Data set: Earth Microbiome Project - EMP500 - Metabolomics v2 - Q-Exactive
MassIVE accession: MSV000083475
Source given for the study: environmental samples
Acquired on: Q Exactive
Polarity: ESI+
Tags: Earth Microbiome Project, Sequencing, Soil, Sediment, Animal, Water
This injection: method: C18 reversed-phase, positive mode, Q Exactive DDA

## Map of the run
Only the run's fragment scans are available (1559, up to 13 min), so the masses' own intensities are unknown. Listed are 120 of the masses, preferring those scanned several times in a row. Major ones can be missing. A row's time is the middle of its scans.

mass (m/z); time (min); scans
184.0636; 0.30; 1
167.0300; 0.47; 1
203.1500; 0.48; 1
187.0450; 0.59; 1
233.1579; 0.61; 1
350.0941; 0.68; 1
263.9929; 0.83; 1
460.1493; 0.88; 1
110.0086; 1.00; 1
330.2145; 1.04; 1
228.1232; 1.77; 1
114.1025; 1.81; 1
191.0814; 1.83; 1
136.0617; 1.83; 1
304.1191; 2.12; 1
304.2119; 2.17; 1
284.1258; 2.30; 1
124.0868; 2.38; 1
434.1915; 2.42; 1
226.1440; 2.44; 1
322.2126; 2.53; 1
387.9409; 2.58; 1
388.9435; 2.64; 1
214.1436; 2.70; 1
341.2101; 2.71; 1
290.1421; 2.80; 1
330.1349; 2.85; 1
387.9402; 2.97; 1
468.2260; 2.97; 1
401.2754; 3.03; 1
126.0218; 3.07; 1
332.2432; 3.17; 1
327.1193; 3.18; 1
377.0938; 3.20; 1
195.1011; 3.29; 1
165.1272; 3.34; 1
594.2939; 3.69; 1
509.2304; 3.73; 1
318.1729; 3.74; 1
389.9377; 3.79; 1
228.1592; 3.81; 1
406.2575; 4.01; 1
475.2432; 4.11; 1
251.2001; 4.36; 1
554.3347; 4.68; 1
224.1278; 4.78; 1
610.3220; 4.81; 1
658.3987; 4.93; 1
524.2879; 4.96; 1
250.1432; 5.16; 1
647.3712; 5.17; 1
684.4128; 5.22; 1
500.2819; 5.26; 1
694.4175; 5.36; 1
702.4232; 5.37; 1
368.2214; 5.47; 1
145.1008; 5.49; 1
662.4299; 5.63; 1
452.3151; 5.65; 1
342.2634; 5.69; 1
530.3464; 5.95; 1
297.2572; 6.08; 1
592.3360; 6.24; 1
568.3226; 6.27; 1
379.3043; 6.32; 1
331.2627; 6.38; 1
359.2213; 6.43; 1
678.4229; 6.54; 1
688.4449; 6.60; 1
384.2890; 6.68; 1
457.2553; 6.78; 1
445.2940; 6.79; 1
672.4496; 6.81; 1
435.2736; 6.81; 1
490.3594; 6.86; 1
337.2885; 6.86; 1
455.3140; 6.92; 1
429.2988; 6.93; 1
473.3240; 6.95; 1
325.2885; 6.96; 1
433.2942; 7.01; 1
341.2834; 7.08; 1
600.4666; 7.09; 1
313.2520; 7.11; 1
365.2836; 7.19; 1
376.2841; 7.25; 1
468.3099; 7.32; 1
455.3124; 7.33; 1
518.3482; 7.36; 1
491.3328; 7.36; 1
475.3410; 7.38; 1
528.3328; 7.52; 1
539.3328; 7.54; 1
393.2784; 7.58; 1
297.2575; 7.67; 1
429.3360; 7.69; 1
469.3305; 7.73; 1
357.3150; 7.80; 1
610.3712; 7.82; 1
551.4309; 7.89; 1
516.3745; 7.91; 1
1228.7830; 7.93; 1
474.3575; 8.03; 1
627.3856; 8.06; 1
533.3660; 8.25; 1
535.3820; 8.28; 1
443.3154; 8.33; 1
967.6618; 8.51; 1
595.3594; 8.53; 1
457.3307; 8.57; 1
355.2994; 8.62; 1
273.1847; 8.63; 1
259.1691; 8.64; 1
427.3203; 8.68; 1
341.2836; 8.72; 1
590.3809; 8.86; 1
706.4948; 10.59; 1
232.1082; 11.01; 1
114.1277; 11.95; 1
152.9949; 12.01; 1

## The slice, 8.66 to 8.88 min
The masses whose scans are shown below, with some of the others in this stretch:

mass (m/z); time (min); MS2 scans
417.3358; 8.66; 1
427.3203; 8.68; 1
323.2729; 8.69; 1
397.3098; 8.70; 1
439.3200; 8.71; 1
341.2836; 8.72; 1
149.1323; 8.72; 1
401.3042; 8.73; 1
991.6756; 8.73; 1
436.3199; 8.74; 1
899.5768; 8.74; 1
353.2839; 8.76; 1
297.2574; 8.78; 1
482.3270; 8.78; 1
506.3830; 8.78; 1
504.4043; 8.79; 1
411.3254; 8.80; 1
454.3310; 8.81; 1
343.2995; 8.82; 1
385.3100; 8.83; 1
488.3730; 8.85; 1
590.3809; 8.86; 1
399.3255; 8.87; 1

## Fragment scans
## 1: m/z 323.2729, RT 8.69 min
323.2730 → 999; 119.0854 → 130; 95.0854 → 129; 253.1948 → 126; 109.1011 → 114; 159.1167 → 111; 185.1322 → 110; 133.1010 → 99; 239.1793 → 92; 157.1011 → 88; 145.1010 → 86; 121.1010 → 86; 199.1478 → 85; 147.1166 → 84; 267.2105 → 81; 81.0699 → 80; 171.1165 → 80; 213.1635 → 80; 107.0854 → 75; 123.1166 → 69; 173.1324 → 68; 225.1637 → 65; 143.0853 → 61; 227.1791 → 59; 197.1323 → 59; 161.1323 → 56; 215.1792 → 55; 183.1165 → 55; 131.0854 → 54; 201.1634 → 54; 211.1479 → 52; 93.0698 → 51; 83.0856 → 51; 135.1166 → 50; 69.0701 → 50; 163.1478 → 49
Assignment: Composition C24H35+; not identified further.
Peaks: 323.2730 precursor; 267.2105 C20H27+; 253.1948 C19H25+; 239.1793 C18H23+; 227.1791 C17H23+; 225.1637 C17H21+; 215.1792 C16H23+; 213.1635 C16H21+; 211.1479 C16H19+; 201.1634 C15H21+; 199.1478 C15H19+; 197.1323 C15H17+; 185.1322 C14H17+; 183.1165 C14H15+; 173.1324 C13H17+; 171.1165 C13H15+; 163.1478 C12H19+; 161.1323 C12H17+; 159.1167 C12H15+; 157.1011 C12H13+; 147.1166 C11H15+; 145.1010 C11H13+; 143.0853 C11H11+; 131.0854 C10H11+; 119.0854 C9H11+; 109.1011 C8H13+; 107.0854 C8H11+; 95.0854 C7H11+; 93.0698 C7H9+; 83.0856 C6H11+; 81.0699 C6H9+; 69.0701 C5H9+

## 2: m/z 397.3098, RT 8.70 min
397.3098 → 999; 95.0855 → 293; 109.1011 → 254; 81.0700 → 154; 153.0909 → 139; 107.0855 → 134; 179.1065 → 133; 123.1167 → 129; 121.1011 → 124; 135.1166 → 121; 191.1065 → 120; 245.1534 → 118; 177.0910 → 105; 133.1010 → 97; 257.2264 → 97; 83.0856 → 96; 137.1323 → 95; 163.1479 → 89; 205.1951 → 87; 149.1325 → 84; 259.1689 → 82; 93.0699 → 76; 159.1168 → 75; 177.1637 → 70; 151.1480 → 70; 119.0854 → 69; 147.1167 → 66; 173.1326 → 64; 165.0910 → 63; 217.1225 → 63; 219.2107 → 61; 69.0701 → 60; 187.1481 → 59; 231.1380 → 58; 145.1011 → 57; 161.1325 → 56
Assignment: Composition C27H41O2+; not identified further.
Peaks: 397.3098 precursor; 259.1689 C17H23O2+; 257.2264 C19H29+; 245.1534 C16H21O2+; 231.1380 C15H19O2+; 219.2107 C16H27+; 217.1225 C14H17O2+; 205.1951 C15H25+; 191.1065 C12H15O2+; 187.1481 C14H19+; 179.1065 C11H15O2+; 177.1637 C13H21+; 177.0910 C11H13O2+; 173.1326 C13H17+; 165.0910 C10H13O2+; 163.1479 C12H19+; 161.1325 C12H17+; 159.1168 C12H15+; 153.0909 C9H13O2+; 151.1480 C11H19+; 149.1325 C11H17+; 147.1167 C11H15+; 145.1011 C11H13+; 137.1323 C10H17+; 119.0854 C9H11+; 109.1011 C8H13+; 107.0855 C8H11+; 95.0855 C7H11+; 93.0699 C7H9+; 83.0856 C6H11+; 81.0700 C6H9+; 69.0701 C5H9+

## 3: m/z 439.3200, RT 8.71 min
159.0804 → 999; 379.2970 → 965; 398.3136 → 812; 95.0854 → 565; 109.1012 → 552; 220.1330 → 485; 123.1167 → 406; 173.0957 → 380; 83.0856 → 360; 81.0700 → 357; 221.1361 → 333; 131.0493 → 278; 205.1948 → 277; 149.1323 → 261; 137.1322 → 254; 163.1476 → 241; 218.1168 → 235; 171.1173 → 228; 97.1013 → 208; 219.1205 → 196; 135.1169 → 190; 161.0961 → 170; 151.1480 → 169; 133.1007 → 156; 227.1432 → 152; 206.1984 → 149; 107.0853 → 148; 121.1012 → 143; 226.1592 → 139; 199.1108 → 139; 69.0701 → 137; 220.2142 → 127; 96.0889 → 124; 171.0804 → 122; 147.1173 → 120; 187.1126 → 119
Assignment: Low-mass fragments fit 171.1173 C13H15+, 163.1476 C12H19+, 151.1480 C11H19+, 149.1323 C11H17+, 147.1173 C11H15+, 137.1322 C10H17+, 109.1012 C8H13+, 107.0853 C8H11+, 97.1013 C7H13+, 95.0854 C7H11+, 83.0856 C6H11+, 81.0700 C6H9+, 69.0701 C5H9+. No formula scored well. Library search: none.

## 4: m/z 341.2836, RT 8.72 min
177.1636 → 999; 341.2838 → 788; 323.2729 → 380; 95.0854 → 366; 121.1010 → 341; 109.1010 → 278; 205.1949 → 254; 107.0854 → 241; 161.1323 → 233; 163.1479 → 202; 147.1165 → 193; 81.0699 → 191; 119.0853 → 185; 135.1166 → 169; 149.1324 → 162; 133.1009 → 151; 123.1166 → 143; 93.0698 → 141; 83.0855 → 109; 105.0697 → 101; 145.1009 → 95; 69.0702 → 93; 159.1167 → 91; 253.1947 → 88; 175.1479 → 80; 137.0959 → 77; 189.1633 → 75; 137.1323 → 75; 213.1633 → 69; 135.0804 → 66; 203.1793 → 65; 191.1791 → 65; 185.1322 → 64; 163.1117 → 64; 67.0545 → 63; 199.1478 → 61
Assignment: Composition C24H37O+; not identified further.
Peaks: 341.2838 precursor; 323.2729 C24H35+; 253.1947 C19H25+; 213.1633 C16H21+; 205.1949 C15H25+; 203.1793 C15H23+; 199.1478 C15H19+; 191.1791 C14H23+; 189.1633 C14H21+; 185.1322 C14H17+; 177.1636 C13H21+; 175.1479 C13H19+; 163.1479 C12H19+; 163.1117 C11H15O+; 161.1323 C12H17+; 159.1167 C12H15+; 149.1324 C11H17+; 147.1165 C11H15+; 145.1009 C11H13+; 137.1323 C10H17+; 137.0959 C9H13O+; 135.0804 C9H11O+; 119.0853 C9H11+; 109.1010 C8H13+; 107.0854 C8H11+; 105.0697 C8H9+; 95.0854 C7H11+; 93.0698 C7H9+; 83.0855 C6H11+; 81.0699 C6H9+; 69.0702 C5H9+; 67.0545 C5H7+

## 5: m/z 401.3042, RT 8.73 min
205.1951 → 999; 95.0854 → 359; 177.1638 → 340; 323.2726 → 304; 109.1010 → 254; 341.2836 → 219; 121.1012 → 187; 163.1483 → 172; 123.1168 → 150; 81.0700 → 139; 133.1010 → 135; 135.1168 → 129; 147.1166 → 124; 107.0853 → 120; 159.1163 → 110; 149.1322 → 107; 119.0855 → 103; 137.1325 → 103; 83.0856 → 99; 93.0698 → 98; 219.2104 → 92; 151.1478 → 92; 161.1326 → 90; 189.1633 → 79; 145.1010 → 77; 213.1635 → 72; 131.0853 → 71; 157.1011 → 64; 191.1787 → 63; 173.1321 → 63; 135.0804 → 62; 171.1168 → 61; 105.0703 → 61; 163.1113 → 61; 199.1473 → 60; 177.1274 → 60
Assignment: Composition C26H41O3+; not identified further.
Peaks: 341.2836 C24H37O+; 323.2726 C24H35+; 219.2104 C16H27+; 213.1635 C16H21+; 205.1951 C15H25+; 199.1473 C15H19+; 191.1787 C14H23+; 189.1633 C14H21+; 177.1638 C13H21+; 177.1274 C12H17O+; 173.1321 C13H17+; 171.1168 C13H15+; 163.1483 C12H19+; 163.1113 C11H15O+; 161.1326 C12H17+; 159.1163 C12H15+; 157.1011 C12H13+; 151.1478 C11H19+; 149.1322 C11H17+; 147.1166 C11H15+; 145.1010 C11H13+; 137.1325 C10H17+; 135.0804 C9H11O+; 131.0853 C10H11+; 119.0855 C9H11+; 109.1010 C8H13+; 107.0853 C8H11+; 105.0703 C8H9+; 95.0854 C7H11+; 93.0698 C7H9+; 83.0856 C6H11+; 81.0700 C6H9+

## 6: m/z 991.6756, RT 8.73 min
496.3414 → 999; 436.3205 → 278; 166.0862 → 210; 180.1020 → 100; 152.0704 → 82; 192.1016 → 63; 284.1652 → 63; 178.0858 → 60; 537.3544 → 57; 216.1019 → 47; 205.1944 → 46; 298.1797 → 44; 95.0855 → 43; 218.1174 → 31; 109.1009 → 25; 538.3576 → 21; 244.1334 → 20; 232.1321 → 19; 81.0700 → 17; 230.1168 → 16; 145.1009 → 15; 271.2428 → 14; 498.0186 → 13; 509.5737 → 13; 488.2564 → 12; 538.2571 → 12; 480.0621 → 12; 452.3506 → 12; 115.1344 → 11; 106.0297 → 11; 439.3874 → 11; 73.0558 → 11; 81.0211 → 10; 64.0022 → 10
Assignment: A weak lead: LPC 16:0, C24H50NO7P, [2M+H]+. This ion alone may not settle the call.
Peaks: 496.3414 C31H46NO4+; 436.3205 C29H42NO2+; 298.1797 C19H24NO2+; 284.1652 C18H22NO2+; 216.1019 C13H14NO2+; 205.1944 C15H25+; 192.1016 C11H14NO2+; 180.1020 C10H14NO2+; 178.0858 C10H12NO2+; 166.0862 C9H12NO2+; 152.0704 C8H10NO2+; 95.0855 C7H11+

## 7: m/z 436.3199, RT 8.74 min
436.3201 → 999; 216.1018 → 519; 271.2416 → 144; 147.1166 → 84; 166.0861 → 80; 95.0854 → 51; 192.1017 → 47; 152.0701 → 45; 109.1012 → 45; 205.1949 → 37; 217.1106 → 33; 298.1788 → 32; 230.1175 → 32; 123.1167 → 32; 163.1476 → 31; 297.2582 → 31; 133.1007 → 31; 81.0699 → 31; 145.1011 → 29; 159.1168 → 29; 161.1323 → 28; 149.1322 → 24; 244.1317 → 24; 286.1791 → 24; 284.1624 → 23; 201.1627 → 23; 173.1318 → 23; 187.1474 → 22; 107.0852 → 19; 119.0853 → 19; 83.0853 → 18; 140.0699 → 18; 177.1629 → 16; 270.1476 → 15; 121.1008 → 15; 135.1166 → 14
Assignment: Tentative composition C29H42NO2+.
Peaks: 436.3201 precursor; 298.1788 C19H24NO2+; 297.2582 C22H33+; 286.1791 C18H24NO2+; 271.2416 C20H31+; 230.1175 C14H16NO2+; 216.1018 C13H14NO2+; 205.1949 C15H25+; 201.1627 C15H21+; 192.1017 C11H14NO2+; 187.1474 C14H19+; 173.1318 C13H17+; 166.0861 C9H12NO2+; 163.1476 C12H19+; 161.1323 C12H17+; 159.1168 C12H15+; 152.0701 C8H10NO2+; 149.1322 C11H17+; 147.1166 C11H15+; 145.1011 C11H13+; 109.1012 C8H13+; 95.0854 C7H11+; 81.0699 C6H9+

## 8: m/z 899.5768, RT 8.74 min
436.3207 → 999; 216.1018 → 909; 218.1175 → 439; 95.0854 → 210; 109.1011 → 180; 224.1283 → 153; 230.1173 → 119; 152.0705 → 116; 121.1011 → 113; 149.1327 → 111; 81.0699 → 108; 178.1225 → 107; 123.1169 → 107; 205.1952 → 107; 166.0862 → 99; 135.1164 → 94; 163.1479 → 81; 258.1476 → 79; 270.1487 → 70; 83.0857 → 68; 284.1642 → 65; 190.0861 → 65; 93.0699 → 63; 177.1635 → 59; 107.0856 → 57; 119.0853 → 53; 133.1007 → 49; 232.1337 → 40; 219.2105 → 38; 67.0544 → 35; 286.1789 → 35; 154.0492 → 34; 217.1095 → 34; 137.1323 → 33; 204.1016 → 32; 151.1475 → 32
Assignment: Low-mass fragments fit 163.1479 C12H19+, 152.0705 C8H10NO2+, 149.1327 C11H17+, 119.0853 C9H11+, 109.1011 C8H13+, 107.0856 C8H11+, 95.0854 C7H11+, 93.0699 C7H9+, 83.0857 C6H11+, 81.0699 C6H9+. No formula scored well. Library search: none.

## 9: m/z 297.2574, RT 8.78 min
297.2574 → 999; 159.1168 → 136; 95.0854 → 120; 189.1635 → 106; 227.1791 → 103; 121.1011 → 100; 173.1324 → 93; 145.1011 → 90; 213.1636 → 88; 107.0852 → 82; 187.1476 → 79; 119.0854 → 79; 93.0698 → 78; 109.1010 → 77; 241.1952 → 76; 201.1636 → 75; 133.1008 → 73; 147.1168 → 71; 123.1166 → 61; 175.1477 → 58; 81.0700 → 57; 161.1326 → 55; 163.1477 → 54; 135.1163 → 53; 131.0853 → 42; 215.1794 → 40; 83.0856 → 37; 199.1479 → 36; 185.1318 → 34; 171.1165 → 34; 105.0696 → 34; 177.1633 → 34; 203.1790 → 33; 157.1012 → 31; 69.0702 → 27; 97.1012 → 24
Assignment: Composition C22H33+; not identified further.
Peaks: 297.2574 precursor; 241.1952 C18H25+; 227.1791 C17H23+; 215.1794 C16H23+; 213.1636 C16H21+; 203.1790 C15H23+; 201.1636 C15H21+; 199.1479 C15H19+; 189.1635 C14H21+; 187.1476 C14H19+; 185.1318 C14H17+; 177.1633 C13H21+; 175.1477 C13H19+; 173.1324 C13H17+; 171.1165 C13H15+; 163.1477 C12H19+; 161.1326 C12H17+; 159.1168 C12H15+; 157.1012 C12H13+; 147.1168 C11H15+; 145.1011 C11H13+; 131.0853 C10H11+; 119.0854 C9H11+; 109.1010 C8H13+; 107.0852 C8H11+; 105.0696 C8H9+; 97.1012 C7H13+; 95.0854 C7H11+; 93.0698 C7H9+; 83.0856 C6H11+; 81.0700 C6H9+; 69.0702 C5H9+

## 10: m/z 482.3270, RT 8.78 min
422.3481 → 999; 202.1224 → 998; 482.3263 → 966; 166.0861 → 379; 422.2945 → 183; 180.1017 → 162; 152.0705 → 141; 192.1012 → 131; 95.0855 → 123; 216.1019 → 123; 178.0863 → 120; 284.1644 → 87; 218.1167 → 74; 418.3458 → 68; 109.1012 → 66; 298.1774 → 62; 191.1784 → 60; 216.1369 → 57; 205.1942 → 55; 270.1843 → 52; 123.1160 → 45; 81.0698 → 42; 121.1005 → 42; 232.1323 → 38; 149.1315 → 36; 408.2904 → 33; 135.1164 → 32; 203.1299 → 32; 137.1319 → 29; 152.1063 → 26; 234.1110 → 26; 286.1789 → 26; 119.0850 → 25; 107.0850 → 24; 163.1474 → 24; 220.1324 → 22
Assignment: Tentative composition C30H44NO4+. A better scan would help confirm this.
Peaks: 482.3263 precursor; 284.1644 C18H22NO2+; 270.1843 C18H24NO+; 218.1167 C13H16NO2+; 216.1019 C13H14NO2+; 205.1942 C15H25+; 202.1224 C13H16NO+; 192.1012 C11H14NO2+; 191.1784 C14H23+; 180.1017 C10H14NO2+; 178.0863 C10H12NO2+; 166.0861 C9H12NO2+; 152.0705 C8H10NO2+; 109.1012 C8H13+; 95.0855 C7H11+; 81.0698 C6H9+

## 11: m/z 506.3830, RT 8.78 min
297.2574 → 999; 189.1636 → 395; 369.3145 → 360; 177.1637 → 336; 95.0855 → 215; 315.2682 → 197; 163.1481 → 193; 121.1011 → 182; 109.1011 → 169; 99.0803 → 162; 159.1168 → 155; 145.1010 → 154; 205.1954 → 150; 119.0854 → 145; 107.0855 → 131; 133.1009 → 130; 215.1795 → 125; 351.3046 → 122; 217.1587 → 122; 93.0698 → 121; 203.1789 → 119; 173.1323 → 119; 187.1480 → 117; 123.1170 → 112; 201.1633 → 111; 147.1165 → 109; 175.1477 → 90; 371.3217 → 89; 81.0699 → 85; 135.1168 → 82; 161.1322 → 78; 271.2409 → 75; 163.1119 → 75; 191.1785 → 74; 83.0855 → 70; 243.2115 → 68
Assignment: Composition C30H52NO5+; not identified further.
Peaks: 369.3145 C26H41O+; 315.2682 C22H35O+; 297.2574 C22H33+; 271.2409 C20H31+; 217.1587 C15H21O+; 215.1795 C16H23+; 205.1954 C15H25+; 203.1789 C15H23+; 201.1633 C15H21+; 191.1785 C14H23+; 189.1636 C14H21+; 187.1480 C14H19+; 177.1637 C13H21+; 175.1477 C13H19+; 173.1323 C13H17+; 163.1481 C12H19+; 163.1119 C11H15O+; 161.1322 C12H17+; 159.1168 C12H15+; 147.1165 C11H15+; 145.1010 C11H13+; 119.0854 C9H11+; 109.1011 C8H13+; 107.0855 C8H11+; 99.0803 C6H11O+; 95.0855 C7H11+; 93.0698 C7H9+; 83.0855 C6H11+; 81.0699 C6H9+

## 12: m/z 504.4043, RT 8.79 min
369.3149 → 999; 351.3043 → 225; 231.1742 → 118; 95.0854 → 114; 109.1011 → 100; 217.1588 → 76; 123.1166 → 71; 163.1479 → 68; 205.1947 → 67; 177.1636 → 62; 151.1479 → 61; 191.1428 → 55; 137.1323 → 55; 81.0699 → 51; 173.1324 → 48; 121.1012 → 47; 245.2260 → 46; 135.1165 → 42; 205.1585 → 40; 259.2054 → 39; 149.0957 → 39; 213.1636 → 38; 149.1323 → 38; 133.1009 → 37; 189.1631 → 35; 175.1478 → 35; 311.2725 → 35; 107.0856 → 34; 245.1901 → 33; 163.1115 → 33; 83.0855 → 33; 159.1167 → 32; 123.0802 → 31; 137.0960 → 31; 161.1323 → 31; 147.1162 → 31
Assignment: C31H54NO4+; most likely C31H50O4 as [M+NH4]+. No structure assigned.
Peaks: 369.3149 C26H41O+; 245.2260 C18H29+; 231.1742 C16H23O+; 217.1588 C15H21O+; 205.1947 C15H25+; 205.1585 C14H21O+; 191.1428 C13H19O+; 177.1636 C13H21+; 173.1324 C13H17+; 163.1479 C12H19+; 151.1479 C11H19+; 137.1323 C10H17+; 109.1011 C8H13+; 95.0854 C7H11+; 81.0699 C6H9+

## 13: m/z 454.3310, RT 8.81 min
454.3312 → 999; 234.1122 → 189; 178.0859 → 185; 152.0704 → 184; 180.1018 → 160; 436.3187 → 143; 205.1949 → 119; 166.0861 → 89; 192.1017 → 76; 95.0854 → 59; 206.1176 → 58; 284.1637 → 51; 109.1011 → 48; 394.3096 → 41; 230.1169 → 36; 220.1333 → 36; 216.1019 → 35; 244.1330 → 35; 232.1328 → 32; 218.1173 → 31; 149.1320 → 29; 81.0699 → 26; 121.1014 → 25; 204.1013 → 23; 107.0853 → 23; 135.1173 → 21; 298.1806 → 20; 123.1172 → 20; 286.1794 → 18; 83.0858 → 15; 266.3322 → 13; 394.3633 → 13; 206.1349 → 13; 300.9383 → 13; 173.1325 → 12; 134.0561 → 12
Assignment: Composition C29H44NO3+; not identified further.
Peaks: 454.3312 precursor; 436.3187 C29H42NO2+; 394.3096 C27H40NO+; 298.1806 C19H24NO2+; 286.1794 C18H24NO2+; 284.1637 C18H22NO2+; 244.1330 C15H18NO2+; 234.1122 C13H16NO3+; 232.1328 C14H18NO2+; 230.1169 C14H16NO2+; 220.1333 C13H18NO2+; 218.1173 C13H16NO2+; 216.1019 C13H14NO2+; 206.1176 C12H16NO2+; 205.1949 C15H25+; 204.1013 C12H14NO2+; 192.1017 C11H14NO2+; 180.1018 C10H14NO2+; 178.0859 C10H12NO2+; 173.1325 C13H17+; 166.0861 C9H12NO2+; 152.0704 C8H10NO2+; 149.1320 C11H17+; 109.1011 C8H13+; 107.0853 C8H11+; 95.0854 C7H11+; 83.0858 C6H11+; 81.0699 C6H9+

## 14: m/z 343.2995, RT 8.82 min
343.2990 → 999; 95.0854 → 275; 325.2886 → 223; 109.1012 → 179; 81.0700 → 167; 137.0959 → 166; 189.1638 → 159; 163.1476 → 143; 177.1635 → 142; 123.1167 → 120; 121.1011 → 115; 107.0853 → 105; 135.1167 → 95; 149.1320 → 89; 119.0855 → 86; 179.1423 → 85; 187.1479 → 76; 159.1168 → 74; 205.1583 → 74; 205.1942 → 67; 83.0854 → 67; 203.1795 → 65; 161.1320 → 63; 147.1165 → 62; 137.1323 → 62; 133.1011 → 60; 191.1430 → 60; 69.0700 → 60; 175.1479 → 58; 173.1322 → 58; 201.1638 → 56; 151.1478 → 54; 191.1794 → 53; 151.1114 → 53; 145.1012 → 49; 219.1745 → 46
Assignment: Composition C24H39O+; not identified further. Class: Steroids and steroid derivatives.
Peaks: 343.2990 precursor; 325.2886 C24H37+; 219.1745 C15H23O+; 205.1942 C15H25+; 205.1583 C14H21O+; 203.1795 C15H23+; 201.1638 C15H21+; 191.1794 C14H23+; 191.1430 C13H19O+; 189.1638 C14H21+; 187.1479 C14H19+; 179.1423 C12H19O+; 177.1635 C13H21+; 175.1479 C13H19+; 173.1322 C13H17+; 163.1476 C12H19+; 161.1320 C12H17+; 159.1168 C12H15+; 151.1478 C11H19+; 151.1114 C10H15O+; 149.1320 C11H17+; 147.1165 C11H15+; 145.1012 C11H13+; 137.1323 C10H17+; 137.0959 C9H13O+; 119.0855 C9H11+; 109.1012 C8H13+; 107.0853 C8H11+; 95.0854 C7H11+; 83.0854 C6H11+; 81.0700 C6H9+; 69.0700 C5H9+

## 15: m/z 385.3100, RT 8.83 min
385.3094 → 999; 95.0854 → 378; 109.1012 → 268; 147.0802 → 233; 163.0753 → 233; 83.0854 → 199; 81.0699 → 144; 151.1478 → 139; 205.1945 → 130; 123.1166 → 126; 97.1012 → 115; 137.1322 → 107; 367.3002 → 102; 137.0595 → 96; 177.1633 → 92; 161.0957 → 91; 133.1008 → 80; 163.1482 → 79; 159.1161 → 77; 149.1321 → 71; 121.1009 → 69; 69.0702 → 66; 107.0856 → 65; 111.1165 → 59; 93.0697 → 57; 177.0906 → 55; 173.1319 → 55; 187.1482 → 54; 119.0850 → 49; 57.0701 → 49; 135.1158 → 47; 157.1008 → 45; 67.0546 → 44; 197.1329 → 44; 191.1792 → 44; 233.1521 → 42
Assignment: Composition C26H41O2+; not identified further.
Peaks: 385.3094 precursor; 367.3002 C26H39O+; 205.1945 C15H25+; 197.1329 C15H17+; 191.1792 C14H23+; 187.1482 C14H19+; 177.1633 C13H21+; 177.0906 C11H13O2+; 173.1319 C13H17+; 163.1482 C12H19+; 163.0753 C10H11O2+; 161.0957 C11H13O+; 159.1161 C12H15+; 157.1008 C12H13+; 151.1478 C11H19+; 149.1321 C11H17+; 147.0802 C10H11O+; 137.1322 C10H17+; 137.0595 C8H9O2+; 119.0850 C9H11+; 111.1165 C8H15+; 109.1012 C8H13+; 107.0856 C8H11+; 97.1012 C7H13+; 95.0854 C7H11+; 93.0697 C7H9+; 83.0854 C6H11+; 81.0699 C6H9+; 69.0702 C5H9+; 67.0546 C5H7+; 57.0701 C4H9+

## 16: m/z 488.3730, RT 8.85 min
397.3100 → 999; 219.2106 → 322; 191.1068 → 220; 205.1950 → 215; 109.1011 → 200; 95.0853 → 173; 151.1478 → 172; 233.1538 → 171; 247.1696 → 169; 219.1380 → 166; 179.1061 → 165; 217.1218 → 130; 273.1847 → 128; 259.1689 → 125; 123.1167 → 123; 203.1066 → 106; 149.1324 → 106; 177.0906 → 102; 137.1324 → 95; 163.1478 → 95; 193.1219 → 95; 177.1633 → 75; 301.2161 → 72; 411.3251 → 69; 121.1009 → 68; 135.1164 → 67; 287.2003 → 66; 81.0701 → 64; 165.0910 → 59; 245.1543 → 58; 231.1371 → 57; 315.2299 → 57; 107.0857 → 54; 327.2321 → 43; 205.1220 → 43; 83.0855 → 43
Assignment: Composition C30H50NO4+; not identified further.
Peaks: 411.3251 C28H43O2+; 397.3100 C27H41O2+; 327.2321 C22H31O2+; 301.2161 C20H29O2+; 287.2003 C19H27O2+; 273.1847 C18H25O2+; 259.1689 C17H23O2+; 247.1696 C16H23O2+; 245.1543 C16H21O2+; 233.1538 C15H21O2+; 231.1371 C15H19O2+; 219.2106 C16H27+; 219.1380 C14H19O2+; 217.1218 C14H17O2+; 205.1950 C15H25+; 205.1220 C13H17O2+; 203.1066 C13H15O2+; 193.1219 C12H17O2+; 191.1068 C12H15O2+; 179.1061 C11H15O2+; 177.1633 C13H21+; 177.0906 C11H13O2+; 165.0910 C10H13O2+; 163.1478 C12H19+; 151.1478 C11H19+; 149.1324 C11H17+; 137.1324 C10H17+; 109.1011 C8H13+; 107.0857 C8H11+; 95.0853 C7H11+; 83.0855 C6H11+; 81.0701 C6H9+

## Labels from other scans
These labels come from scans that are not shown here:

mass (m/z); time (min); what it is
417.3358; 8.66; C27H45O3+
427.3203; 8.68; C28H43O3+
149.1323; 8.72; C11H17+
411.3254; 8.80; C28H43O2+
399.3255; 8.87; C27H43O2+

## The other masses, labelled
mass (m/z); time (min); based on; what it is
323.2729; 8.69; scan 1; C24H35+
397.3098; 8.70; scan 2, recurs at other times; C27H41O2+ (perhaps background, or a peak's tail)
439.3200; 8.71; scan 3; no label
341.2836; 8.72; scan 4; C24H37O+
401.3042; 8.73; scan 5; C26H41O3+
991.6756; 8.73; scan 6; tentatively LPC 16:0, C24H50NO7P [2M+H]+
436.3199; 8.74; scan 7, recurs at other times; tentatively C29H42NO2+ (perhaps background, or a peak's tail)
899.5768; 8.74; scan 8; no label
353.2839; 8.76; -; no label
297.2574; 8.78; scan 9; C22H33+
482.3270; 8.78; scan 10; tentatively C30H44NO4+
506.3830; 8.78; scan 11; C30H52NO5+
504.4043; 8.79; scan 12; probably C31H50O4 [M+NH4]+
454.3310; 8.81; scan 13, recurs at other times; C29H44NO3+ (perhaps background, or a peak's tail)
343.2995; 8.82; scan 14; C24H39O+
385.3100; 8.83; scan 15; C26H41O2+
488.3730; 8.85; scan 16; C30H50NO4+
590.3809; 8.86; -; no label